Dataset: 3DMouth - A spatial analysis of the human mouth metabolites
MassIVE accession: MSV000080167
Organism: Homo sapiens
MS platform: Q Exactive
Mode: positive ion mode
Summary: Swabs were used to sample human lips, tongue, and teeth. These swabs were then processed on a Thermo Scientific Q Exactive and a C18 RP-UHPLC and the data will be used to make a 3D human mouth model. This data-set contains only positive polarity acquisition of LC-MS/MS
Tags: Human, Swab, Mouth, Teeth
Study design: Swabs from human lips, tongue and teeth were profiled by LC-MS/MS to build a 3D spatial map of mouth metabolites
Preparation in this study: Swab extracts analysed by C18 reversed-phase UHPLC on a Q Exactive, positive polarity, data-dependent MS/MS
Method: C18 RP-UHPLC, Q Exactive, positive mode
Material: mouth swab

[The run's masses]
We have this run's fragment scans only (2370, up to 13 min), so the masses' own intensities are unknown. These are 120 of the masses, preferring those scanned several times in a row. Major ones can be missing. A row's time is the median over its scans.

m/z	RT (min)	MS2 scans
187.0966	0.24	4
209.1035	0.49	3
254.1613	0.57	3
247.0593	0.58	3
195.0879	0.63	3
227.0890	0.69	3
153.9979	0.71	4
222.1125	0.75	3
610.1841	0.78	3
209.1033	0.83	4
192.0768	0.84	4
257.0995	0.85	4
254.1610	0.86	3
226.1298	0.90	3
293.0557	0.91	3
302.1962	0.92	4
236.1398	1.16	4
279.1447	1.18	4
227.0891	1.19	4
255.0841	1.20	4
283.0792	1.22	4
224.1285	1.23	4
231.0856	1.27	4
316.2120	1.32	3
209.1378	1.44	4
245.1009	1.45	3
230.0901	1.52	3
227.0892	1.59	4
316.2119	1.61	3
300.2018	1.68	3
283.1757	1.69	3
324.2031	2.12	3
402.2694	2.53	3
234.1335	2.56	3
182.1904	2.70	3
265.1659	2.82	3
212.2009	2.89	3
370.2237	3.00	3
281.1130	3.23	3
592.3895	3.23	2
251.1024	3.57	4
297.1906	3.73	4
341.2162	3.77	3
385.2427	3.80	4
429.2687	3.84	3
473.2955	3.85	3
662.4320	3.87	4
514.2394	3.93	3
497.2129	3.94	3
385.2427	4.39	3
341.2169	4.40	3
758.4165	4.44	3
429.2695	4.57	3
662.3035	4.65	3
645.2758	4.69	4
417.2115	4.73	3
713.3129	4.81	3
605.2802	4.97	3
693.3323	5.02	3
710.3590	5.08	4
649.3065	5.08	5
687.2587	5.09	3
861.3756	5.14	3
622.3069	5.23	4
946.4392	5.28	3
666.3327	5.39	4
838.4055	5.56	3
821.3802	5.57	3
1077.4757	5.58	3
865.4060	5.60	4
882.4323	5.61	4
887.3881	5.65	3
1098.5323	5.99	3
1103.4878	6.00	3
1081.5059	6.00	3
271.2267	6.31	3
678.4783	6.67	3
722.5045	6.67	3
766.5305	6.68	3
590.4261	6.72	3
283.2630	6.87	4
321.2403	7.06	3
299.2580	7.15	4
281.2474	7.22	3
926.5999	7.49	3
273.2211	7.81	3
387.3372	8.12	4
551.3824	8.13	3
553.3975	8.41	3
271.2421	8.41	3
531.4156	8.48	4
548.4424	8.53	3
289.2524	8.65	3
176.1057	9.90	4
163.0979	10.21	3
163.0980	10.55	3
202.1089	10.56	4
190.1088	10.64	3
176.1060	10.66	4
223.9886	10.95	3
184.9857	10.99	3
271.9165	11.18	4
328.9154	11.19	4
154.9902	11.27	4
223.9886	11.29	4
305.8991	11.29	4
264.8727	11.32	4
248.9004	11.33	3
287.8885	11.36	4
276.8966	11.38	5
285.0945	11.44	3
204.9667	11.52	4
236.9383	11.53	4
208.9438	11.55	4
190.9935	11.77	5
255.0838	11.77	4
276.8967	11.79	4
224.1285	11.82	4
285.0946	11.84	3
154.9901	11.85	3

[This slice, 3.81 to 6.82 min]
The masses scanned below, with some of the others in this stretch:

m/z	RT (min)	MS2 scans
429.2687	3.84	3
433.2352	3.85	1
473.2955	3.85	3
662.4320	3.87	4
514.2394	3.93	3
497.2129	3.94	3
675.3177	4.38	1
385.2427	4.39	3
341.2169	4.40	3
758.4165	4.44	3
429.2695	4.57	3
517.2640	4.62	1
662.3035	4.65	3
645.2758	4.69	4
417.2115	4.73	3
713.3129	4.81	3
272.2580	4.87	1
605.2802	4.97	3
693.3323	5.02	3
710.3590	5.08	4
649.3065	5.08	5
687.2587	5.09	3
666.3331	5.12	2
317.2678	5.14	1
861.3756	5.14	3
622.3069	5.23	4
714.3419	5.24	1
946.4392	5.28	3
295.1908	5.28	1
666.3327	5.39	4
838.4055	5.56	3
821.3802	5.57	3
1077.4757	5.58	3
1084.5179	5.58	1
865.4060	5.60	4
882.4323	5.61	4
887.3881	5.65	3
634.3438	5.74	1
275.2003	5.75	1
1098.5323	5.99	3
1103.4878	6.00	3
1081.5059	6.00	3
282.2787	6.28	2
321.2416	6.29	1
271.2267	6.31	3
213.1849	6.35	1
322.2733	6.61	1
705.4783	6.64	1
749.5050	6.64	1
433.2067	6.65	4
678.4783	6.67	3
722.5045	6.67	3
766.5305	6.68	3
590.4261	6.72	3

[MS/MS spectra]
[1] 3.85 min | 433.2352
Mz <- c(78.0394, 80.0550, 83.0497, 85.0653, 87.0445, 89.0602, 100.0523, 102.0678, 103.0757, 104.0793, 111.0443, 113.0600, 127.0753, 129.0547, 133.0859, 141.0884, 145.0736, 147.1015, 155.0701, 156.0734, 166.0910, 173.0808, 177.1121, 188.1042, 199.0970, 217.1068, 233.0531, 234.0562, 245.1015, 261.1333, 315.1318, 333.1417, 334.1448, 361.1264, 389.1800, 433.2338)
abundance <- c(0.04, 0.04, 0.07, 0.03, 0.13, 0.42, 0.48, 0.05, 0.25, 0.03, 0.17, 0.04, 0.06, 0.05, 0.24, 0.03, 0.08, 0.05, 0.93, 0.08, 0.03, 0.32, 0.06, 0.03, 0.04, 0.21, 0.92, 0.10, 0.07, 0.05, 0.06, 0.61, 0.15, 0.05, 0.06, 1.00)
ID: Low-mass fragments fit 103.0757 C5H11O2+, 89.0602 C4H9O2+, 87.0445 C4H7O2+, 83.0497 C5H7O+. Often a marker: 89.0602 (polyethylene glycol unit); isomers are possible. Formula: undetermined. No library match.

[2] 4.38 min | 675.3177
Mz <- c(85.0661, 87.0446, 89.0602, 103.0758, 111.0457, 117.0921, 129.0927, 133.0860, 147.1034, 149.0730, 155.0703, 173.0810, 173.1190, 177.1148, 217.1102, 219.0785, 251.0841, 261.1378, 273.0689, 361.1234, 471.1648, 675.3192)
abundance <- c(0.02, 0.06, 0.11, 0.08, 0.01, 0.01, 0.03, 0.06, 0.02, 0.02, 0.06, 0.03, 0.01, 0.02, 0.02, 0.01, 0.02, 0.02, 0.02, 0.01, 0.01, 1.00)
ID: The ion is C30H52NaO15+. Another ion of the same compound would help confirm this.

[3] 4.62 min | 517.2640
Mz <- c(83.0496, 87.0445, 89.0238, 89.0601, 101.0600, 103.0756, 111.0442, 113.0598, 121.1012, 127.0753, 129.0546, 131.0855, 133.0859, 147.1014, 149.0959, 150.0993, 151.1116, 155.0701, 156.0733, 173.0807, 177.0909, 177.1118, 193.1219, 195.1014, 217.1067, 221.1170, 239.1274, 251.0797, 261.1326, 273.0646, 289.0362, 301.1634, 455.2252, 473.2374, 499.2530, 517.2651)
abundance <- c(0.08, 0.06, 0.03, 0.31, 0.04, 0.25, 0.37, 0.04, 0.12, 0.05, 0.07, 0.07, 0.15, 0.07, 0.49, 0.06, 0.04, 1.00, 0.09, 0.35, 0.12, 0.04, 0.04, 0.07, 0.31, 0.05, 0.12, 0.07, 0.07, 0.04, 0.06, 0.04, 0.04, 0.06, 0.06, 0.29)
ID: Fragment formulas: 173.0807 C8H13O4+, 149.0959 C10H13O+, 111.0442 C6H7O2+, 89.0601 C4H9O2+. The ion is best explained as C25H41O11+.

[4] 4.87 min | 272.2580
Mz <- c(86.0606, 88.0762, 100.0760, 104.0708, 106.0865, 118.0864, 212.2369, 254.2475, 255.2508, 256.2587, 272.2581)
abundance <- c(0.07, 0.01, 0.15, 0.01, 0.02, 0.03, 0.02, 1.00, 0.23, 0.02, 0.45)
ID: Assigned ions: 254.2475 C16H32NO+, 100.0760 C5H10NO+, 86.0606 C4H8NO+. Ion C16H34NO2+, likely [M+H]+ of C16H33NO2; structure open.
Candidates for C16H33NO2 [M+H]+, with the chance of each:
- CCCCCCCCCCCCN1CCOC(O)C1 (in silico): 0.11
- none of these: 0.89

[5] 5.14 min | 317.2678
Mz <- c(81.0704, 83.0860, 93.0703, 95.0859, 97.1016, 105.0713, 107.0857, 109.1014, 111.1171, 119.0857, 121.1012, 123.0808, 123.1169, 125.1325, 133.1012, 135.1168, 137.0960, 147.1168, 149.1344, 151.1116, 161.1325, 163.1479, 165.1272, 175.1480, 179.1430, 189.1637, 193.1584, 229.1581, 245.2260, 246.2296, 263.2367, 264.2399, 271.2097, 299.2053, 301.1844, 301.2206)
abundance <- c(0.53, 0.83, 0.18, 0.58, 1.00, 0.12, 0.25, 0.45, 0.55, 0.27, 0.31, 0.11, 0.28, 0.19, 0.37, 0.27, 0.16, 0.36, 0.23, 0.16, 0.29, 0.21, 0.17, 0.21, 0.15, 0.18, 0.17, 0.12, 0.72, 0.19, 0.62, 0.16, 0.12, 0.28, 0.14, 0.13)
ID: Peaks explained: 245.2260 C18H29+, 97.1016 C7H13+, 83.0860 C6H11+. Ion C18H37O4+, likely [M+H]+ of C18H36O4; structure open.

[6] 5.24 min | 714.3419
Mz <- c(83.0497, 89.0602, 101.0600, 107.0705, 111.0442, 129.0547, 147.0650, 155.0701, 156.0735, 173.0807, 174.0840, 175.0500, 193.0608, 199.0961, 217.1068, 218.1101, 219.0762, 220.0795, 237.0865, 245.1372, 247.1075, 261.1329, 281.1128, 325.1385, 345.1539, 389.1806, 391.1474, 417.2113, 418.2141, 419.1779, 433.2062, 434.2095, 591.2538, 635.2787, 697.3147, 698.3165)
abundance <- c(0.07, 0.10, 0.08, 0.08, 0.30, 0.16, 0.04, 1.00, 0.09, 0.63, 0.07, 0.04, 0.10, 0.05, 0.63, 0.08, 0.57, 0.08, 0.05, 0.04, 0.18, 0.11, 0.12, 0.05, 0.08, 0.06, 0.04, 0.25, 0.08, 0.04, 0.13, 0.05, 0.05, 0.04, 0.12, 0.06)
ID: Fragment formulas: 247.1075 C13H15N2O3+, 219.0762 C11H11N2O3+, 173.0807 C8H13O4+, 111.0442 C6H7O2+. C38H45FN7O6+ fits the precursor's mass; [M+H]+ of C38H44FN7O6. Structure not assigned.

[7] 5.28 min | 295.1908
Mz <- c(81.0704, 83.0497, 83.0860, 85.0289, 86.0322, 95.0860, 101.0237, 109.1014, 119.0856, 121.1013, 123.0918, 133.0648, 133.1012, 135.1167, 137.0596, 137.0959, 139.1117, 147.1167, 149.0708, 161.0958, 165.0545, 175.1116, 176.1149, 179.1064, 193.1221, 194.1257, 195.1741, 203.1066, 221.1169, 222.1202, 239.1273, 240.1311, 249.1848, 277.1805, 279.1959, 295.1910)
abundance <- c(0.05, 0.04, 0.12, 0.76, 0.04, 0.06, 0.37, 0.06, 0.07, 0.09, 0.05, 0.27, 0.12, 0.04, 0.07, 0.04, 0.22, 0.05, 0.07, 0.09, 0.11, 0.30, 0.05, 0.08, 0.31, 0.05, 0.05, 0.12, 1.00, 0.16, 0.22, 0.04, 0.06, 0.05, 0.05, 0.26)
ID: Assigned product ions: 221.1169 C13H17O3+, 193.1221 C12H17O2+, 101.0237 C4H5O3+, 85.0289 C4H5O2+. The ion is C17H27O4+.

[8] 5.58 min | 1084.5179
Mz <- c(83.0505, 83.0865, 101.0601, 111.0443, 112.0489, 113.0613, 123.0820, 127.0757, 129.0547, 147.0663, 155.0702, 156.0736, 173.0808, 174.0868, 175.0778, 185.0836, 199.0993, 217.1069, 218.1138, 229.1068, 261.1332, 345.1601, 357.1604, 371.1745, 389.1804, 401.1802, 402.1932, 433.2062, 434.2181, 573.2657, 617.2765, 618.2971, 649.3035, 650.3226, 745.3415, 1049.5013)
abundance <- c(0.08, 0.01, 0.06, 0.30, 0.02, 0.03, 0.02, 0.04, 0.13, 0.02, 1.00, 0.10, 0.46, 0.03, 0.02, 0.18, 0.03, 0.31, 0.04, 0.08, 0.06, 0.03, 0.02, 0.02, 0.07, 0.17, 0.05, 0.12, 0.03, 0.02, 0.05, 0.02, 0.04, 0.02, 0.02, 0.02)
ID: Low-mass fragments fit 111.0443 C6H7O2+, 101.0601 C5H9O2+. Formula: undetermined. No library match.

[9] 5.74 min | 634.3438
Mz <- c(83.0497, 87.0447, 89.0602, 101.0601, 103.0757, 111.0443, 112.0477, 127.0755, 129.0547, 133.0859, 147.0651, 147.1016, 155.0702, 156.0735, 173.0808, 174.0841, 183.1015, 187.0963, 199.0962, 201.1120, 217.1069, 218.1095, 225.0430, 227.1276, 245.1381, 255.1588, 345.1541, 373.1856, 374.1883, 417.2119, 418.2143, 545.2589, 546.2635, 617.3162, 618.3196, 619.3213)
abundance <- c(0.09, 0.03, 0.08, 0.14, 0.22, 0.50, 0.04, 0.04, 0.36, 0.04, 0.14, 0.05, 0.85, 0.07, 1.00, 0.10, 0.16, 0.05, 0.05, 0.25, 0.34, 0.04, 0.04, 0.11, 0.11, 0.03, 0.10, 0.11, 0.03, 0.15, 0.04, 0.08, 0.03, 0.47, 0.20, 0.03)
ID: Peaks explained: 617.3162 C30H49O13+, 173.0808 C8H13O4+, 111.0443 C6H7O2+. Level 4: C30H48O13 | [M+NH4]+.

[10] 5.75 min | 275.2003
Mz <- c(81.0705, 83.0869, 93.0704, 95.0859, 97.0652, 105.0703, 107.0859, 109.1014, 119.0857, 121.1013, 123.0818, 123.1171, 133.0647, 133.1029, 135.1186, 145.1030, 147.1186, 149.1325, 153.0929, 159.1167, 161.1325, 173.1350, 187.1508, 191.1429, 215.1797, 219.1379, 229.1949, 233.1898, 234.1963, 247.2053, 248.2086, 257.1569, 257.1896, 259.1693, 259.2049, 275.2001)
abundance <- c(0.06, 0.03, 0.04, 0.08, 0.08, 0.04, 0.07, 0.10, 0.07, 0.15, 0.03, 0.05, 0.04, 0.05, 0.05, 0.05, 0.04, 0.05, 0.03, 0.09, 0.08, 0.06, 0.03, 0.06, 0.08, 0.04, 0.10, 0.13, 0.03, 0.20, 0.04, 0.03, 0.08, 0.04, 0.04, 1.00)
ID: The ion is C18H27O2+.

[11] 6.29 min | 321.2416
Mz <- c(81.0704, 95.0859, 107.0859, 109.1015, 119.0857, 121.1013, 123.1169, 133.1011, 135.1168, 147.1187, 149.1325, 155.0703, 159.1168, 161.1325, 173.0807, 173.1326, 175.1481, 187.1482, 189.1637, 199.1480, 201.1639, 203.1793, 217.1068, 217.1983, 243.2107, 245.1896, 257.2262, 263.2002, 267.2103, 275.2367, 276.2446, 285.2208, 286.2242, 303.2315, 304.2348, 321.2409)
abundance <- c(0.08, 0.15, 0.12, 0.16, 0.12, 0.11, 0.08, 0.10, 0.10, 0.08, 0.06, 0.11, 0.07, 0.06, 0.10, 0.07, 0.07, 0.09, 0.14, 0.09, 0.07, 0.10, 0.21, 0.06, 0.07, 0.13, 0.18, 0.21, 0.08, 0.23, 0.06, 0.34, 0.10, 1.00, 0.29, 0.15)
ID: Fragment formulas: 303.2315 C20H31O2+, 285.2208 C20H29O+, 275.2367 C19H31O+, 263.2002 C17H27O2+. Ion C20H33O3+, likely [M+H]+ of C20H32O3; structure open.
Candidates for C20H34O4 [M+H-H2O]+, with the chance of each:
- aphidicolin, CC1(CO)C(O)CCC2(C)C1CCC1CC3CC12CCC3(O)CO: 0.12
- none of these: 0.88

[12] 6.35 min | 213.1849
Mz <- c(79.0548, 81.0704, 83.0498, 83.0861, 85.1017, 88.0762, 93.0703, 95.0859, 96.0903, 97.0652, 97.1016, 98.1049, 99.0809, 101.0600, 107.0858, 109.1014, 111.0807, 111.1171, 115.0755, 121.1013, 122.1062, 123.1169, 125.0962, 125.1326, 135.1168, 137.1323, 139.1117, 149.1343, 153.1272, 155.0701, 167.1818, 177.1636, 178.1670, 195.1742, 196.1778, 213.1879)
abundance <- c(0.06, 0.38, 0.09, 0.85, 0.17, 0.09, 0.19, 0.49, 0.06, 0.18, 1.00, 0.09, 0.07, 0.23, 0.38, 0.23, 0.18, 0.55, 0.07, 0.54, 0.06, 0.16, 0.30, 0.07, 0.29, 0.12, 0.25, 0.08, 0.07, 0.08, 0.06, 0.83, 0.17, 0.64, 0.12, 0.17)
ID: Fragments: 177.1636 C13H21+, 97.1016 C7H13+, 83.0861 C6H11+. C13H24O2, seen as [M+H]+. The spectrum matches delta-Tridecalactone, C(CCCCCC)CC1CCCC(=O)O1 (MSI level 2). A positional isomer or stereoisomer could give the same spectrum.

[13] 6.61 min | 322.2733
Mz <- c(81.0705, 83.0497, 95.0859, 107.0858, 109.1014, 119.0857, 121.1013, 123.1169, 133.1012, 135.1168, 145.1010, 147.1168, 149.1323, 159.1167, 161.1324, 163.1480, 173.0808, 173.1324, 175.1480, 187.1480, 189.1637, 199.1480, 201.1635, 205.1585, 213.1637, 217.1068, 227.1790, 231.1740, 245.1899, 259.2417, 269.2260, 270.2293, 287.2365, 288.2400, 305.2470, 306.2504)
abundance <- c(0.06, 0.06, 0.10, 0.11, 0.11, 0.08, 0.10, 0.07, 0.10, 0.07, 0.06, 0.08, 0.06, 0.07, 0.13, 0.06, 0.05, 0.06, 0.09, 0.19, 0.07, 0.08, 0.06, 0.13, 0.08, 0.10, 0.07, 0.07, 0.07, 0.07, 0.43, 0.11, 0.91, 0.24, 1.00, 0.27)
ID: Assigned product ions: 305.2470 C20H33O2+, 287.2365 C20H31O+, 269.2260 C20H29+. Ion C20H36NO2+, likely [M+NH4]+ of C20H32O2; structure open.

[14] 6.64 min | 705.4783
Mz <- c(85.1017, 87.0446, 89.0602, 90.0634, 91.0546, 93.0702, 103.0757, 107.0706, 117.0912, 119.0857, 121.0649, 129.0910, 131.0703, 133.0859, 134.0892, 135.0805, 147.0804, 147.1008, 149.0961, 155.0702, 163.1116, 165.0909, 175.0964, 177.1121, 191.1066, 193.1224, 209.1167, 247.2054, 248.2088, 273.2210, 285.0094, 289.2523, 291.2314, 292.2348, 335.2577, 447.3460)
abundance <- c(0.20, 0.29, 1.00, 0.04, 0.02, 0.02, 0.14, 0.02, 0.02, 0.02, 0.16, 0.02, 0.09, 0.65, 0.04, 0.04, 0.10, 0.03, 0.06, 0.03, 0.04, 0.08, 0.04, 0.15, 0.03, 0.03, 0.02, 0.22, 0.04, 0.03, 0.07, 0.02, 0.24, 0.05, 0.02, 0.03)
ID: Fragment formulas: 291.2314 C19H31O2+, 247.2054 C17H27O+, 89.0602 C4H9O2+, 87.0446 C4H7O2+. [M+H]+ of C37H68O12; a weak lead is CCCCCCCCCc1ccc(OCCOCCOCCOCCOCCOCCOCCOCCOCCOCCOCCO)cc1 or something close to it.
Candidates for C37H68O12 [M+H]+, with the chance of each:
- CCCCCCCCCc1ccc(OCCOCCOCCOCCOCCOCCOCCOCCOCCOCCOCCO)cc1: 0.38
- CCCCCCC(C)(C)c1ccc(OCCOCCOCCOCCOCCOCCOCCOCCOCCOCCOCCO)cc1: 0.04
- CCC(C)CCC(CC)c1ccc(OCCOCCOCCOCCOCCOCCOCCOCCOCCOCCOCCO)cc1: 0.03
- none of these: 0.55

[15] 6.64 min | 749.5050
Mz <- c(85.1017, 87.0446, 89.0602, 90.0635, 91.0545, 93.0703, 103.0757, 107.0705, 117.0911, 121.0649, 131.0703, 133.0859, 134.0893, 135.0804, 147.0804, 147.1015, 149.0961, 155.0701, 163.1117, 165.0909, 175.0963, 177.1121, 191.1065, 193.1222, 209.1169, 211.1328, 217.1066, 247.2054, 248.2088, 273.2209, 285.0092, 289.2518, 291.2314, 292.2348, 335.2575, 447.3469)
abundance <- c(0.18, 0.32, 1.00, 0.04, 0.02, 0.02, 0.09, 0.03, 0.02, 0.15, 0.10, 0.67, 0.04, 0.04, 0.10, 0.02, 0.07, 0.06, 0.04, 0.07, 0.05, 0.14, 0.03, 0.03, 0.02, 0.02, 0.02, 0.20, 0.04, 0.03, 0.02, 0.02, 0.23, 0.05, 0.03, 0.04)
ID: Fragments: 291.2314 C19H31O2+, 247.2054 C17H27O+, 121.0649 C8H9O+, 89.0602 C4H9O2+, 87.0446 C4H7O2+, 85.1017 C6H13+. [M+H]+ of C39H72O13; a weak lead is CCCCCCCCCc1ccc(OCCOCCOCCOCCOCCOCCOCCOCCOCCOCCOCCOCCO)cc1 or something close to it.
Candidates for C39H72O13 [M+H]+, with the chance of each:
- CCCCCCCCCc1ccc(OCCOCCOCCOCCOCCOCCOCCOCCOCCOCCOCCOCCO)cc1: 0.38
- none of these: 0.62

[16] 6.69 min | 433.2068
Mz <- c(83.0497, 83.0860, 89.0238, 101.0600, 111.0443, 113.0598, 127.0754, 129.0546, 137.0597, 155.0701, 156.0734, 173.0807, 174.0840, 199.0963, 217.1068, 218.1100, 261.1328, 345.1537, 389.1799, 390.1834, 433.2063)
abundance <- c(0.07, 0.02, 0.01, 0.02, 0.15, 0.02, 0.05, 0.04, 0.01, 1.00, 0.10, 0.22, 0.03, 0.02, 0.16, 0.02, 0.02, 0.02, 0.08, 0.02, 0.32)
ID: Fragment formulas: 389.1799 C18H29O9+, 217.1068 C10H17O5+, 173.0807 C8H13O4+, 127.0754 C7H11O2+, 111.0443 C6H7O2+, 83.0497 C5H7O+. Tentatively 1,4,7,14,17,20-hexaoxacyclohexacosane-8,13,21,26-tetrone, O=C1CCCCC(=O)OCCOCCOC(=O)CCCCC(=O)OCCOCCO1 (C20H32O10, [M+H]+). Likely class: Carboxylic acids and derivatives.
Candidates for C20H32O10 [M+H]+, with the chance of each:
- 1,4,7,14,17,20-hexaoxacyclohexacosane-8,13,21,26-tetrone, O=C1CCCCC(=O)OCCOCCOC(=O)CCCCC(=O)OCCOCCO1: 0.67
- none of these: 0.33

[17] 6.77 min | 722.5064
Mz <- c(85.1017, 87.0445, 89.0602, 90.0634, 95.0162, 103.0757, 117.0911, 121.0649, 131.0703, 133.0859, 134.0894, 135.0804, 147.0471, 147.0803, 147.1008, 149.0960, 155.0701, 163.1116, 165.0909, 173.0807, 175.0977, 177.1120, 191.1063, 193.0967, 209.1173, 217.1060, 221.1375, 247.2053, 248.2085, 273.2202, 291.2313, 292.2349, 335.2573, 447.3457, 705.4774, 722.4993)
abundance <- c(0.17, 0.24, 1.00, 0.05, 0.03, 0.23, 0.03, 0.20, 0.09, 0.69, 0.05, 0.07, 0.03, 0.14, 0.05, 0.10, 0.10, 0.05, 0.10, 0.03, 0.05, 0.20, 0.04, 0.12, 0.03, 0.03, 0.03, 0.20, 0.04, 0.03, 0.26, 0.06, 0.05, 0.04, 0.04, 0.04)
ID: Comes out with scan 14, and the two masses fit one molecule, C37H68O12, as [M+H]+ there and [M+NH4]+ here. Fragment formulas: 291.2313 C19H31O2+, 103.0757 C5H11O2+, 89.0602 C4H9O2+, 87.0445 C4H7O2+. [M+NH4]+ of C37H68O12; a weak lead is CCCCCCCCCc1ccc(OCCOCCOCCOCCOCCOCCOCCOCCOCCOCCOCCO)cc1 or something close to it.
Candidates for C37H68O12 [M+NH4]+, with the chance of each:
- CCCCCCCCCc1ccc(OCCOCCOCCOCCOCCOCCOCCOCCOCCOCCOCCO)cc1: 0.34
- CCCCCCC(C)(C)c1ccc(OCCOCCOCCOCCOCCOCCOCCOCCOCCOCCOCCO)cc1: 0.09
- CCC(C)CCC(CC)c1ccc(OCCOCCOCCOCCOCCOCCOCCOCCOCCOCCOCCO)cc1: 0.04
- none of these: 0.53

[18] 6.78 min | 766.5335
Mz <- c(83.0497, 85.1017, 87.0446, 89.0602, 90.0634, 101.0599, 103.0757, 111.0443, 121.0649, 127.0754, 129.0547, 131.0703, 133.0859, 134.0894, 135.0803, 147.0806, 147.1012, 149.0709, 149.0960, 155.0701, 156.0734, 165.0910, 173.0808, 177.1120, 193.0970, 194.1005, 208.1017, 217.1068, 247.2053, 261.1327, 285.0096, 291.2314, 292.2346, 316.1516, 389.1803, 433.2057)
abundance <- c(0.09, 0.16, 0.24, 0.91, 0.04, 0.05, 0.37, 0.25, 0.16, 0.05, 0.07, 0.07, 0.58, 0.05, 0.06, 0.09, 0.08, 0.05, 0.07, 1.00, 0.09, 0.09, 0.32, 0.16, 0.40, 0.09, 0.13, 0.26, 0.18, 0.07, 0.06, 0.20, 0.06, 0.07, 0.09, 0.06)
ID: Elutes with scan 15, and the two masses fit one molecule, C39H72O13, as [M+H]+ there and [M+NH4]+ here. Assigned ions: 217.1068 C10H17O5+, 173.0808 C8H13O4+, 111.0443 C6H7O2+, 103.0757 C5H11O2+, 89.0602 C4H9O2+, 87.0446 C4H7O2+. [M+NH4]+ of C39H72O13; a weak lead is CCCCCCCCCc1ccc(OCCOCCOCCOCCOCCOCCOCCOCCOCCOCCOCCOCCO)cc1 or something close to it.
Candidates for C39H72O13 [M+NH4]+, with the chance of each:
- CCCCCCCCCc1ccc(OCCOCCOCCOCCOCCOCCOCCOCCOCCOCCOCCOCCO)cc1: 0.23
- CCCCCCC(C)(C)c1ccc(OCCOCCOCCOCCOCCOCCOCCOCCOCCOCCOCCOCCO)cc1: 0.03
- none of these: 0.74

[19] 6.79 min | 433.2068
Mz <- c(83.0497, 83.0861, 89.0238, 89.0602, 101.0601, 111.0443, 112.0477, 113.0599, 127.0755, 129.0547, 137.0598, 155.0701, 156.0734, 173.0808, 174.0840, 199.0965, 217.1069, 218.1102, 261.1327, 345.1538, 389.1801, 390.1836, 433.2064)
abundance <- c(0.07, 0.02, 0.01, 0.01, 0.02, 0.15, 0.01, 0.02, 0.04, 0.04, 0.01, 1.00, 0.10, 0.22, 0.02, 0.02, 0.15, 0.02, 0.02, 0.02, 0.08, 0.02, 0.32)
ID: Peaks explained: 389.1801 C18H29O9+, 217.1069 C10H17O5+, 173.0808 C8H13O4+, 127.0755 C7H11O2+, 111.0443 C6H7O2+, 83.0497 C5H7O+. Tentatively 1,4,7,14,17,20-hexaoxacyclohexacosane-8,13,21,26-tetrone, O=C1CCCCC(=O)OCCOCCOC(=O)CCCCC(=O)OCCOCCO1 (C20H32O10, [M+H]+).
Candidates for C20H32O10 [M+H]+, with the chance of each:
- 1,4,7,14,17,20-hexaoxacyclohexacosane-8,13,21,26-tetrone, O=C1CCCCC(=O)OCCOCCOC(=O)CCCCC(=O)OCCOCCO1: 0.67
- none of these: 0.33

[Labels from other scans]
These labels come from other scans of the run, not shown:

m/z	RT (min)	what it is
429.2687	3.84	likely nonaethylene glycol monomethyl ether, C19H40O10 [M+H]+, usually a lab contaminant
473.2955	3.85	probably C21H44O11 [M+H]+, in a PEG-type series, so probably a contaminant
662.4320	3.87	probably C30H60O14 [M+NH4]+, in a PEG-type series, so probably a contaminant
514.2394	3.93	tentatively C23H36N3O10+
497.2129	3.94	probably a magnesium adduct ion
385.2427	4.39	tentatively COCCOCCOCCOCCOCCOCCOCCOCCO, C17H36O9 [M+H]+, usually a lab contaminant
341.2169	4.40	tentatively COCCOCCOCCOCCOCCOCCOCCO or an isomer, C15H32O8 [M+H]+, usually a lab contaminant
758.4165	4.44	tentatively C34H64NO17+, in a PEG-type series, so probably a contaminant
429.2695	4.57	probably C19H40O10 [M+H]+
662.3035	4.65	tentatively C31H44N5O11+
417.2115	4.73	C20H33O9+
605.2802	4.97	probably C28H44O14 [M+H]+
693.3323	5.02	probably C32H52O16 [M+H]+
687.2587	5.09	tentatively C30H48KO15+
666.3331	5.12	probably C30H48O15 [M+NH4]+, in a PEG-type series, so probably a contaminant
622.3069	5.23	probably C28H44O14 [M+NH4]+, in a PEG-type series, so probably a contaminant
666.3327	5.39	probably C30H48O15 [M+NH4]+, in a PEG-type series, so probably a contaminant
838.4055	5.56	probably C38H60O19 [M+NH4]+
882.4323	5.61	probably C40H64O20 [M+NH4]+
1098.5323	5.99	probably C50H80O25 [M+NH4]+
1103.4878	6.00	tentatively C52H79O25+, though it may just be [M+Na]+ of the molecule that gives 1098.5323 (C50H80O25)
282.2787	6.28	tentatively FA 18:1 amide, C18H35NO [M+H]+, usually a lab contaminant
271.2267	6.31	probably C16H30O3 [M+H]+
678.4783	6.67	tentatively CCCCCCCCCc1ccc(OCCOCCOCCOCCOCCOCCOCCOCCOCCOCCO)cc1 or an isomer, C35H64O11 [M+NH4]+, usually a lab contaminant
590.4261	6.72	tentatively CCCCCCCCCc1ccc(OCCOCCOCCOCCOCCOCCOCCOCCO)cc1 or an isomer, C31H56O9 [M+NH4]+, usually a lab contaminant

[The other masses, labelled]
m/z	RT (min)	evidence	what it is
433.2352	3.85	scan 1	unknown
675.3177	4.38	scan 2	probably C30H52NaO15+
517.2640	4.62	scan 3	C25H41O11+
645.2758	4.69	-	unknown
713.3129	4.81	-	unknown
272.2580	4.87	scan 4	probably C16H33NO2 [M+H]+
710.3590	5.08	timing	probably [M+NH4]+ of the molecule that gives 693.3323 (C32H52O16)
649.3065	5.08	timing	probably [M+H]+ of the molecule that gives 666.3331 (C30H48O15), in a PEG-type series, so probably a contaminant
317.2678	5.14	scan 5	probably C18H36O4 [M+H]+
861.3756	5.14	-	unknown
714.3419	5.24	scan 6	probably C38H44FN7O6 [M+H]+
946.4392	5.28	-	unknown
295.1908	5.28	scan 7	C17H27O4+
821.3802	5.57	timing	probably [M+H]+ of the molecule that gives 838.4055 (C38H60O19)
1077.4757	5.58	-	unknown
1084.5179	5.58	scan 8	unknown
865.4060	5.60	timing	probably [M+H]+ of the molecule that gives 882.4323 (C40H64O20)
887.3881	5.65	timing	probably [M+Na]+ of the molecule that gives 882.4323 (C40H64O20)
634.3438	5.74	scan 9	probably C30H48O13 [M+NH4]+
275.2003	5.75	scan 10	C18H27O2+
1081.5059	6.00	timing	probably [M+H]+ of the molecule that gives 1098.5323 (C50H80O25)
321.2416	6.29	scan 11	probably C20H32O3 [M+H]+
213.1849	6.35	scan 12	putatively delta-Tridecalactone, C13H24O2 [M+H]+
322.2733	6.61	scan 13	probably C20H32O2 [M+NH4]+
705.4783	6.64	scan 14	tentatively CCCCCCCCCc1ccc(OCCOCCOCCOCCOCCOCCOCCOCCOCCOCCOCCO)cc1 or an isomer, C37H68O12 [M+H]+, usually a lab contaminant
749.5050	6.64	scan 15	tentatively CCCCCCCCCc1ccc(OCCOCCOCCOCCOCCOCCOCCOCCOCCOCCOCCOCCO)cc1 or an isomer, C39H72O13 [M+H]+, usually a lab contaminant
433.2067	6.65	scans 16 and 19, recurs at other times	tentatively 1,4,7,14,17,20-hexaoxacyclohexacosane-8,13,21,26-tetrone, C20H32O10 [M+H]+, usually a lab contaminant (perhaps background, or a peak's tail)
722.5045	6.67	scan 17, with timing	probably [M+NH4]+ of the molecule that gives 705.4783 (C37H68O12), usually a lab contaminant
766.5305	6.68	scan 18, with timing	probably [M+NH4]+ of the molecule that gives 749.5050 (C39H72O13), usually a lab contaminant

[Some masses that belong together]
- At 5.02 min, 2 masses probably come from one molecule, C32H52O16: 693.3323 [M+H]+ and 710.3590 [M+NH4]+.
- At 5.12 min, 2 masses probably come from one molecule, C30H48O15, in a PEG-type series, so probably a contaminant: 666.3331 [M+NH4]+ and 649.3065 [M+H]+.
- At 5.56 min, 2 masses probably come from one molecule, C38H60O19: 838.4055 [M+NH4]+ and 821.3802 [M+H]+.
- At 5.61 min, 3 masses probably come from one molecule, C40H64O20: 882.4323 [M+NH4]+, 865.4060 [M+H]+ and 887.3881 [M+Na]+.
- At 5.99 min, 2 masses probably come from one molecule, C50H80O25: 1098.5323 [M+NH4]+ and 1081.5059 [M+H]+.
- At 6.64 min, 2 masses probably come from one molecule, tentatively CCCCCCCCCc1ccc(OCCOCCOCCOCCOCCOCCOCCOCCOCCOCCOCCO)cc1 or an isomer (C37H68O12), usually a lab contaminant: 705.4783 [M+H]+ and 722.5045 [M+NH4]+.
- At 6.64 min, 2 masses probably come from one molecule, tentatively CCCCCCCCCc1ccc(OCCOCCOCCOCCOCCOCCOCCOCCOCCOCCOCCOCCO)cc1 or an isomer (C39H72O13), usually a lab contaminant: 749.5050 [M+H]+ and 766.5305 [M+NH4]+.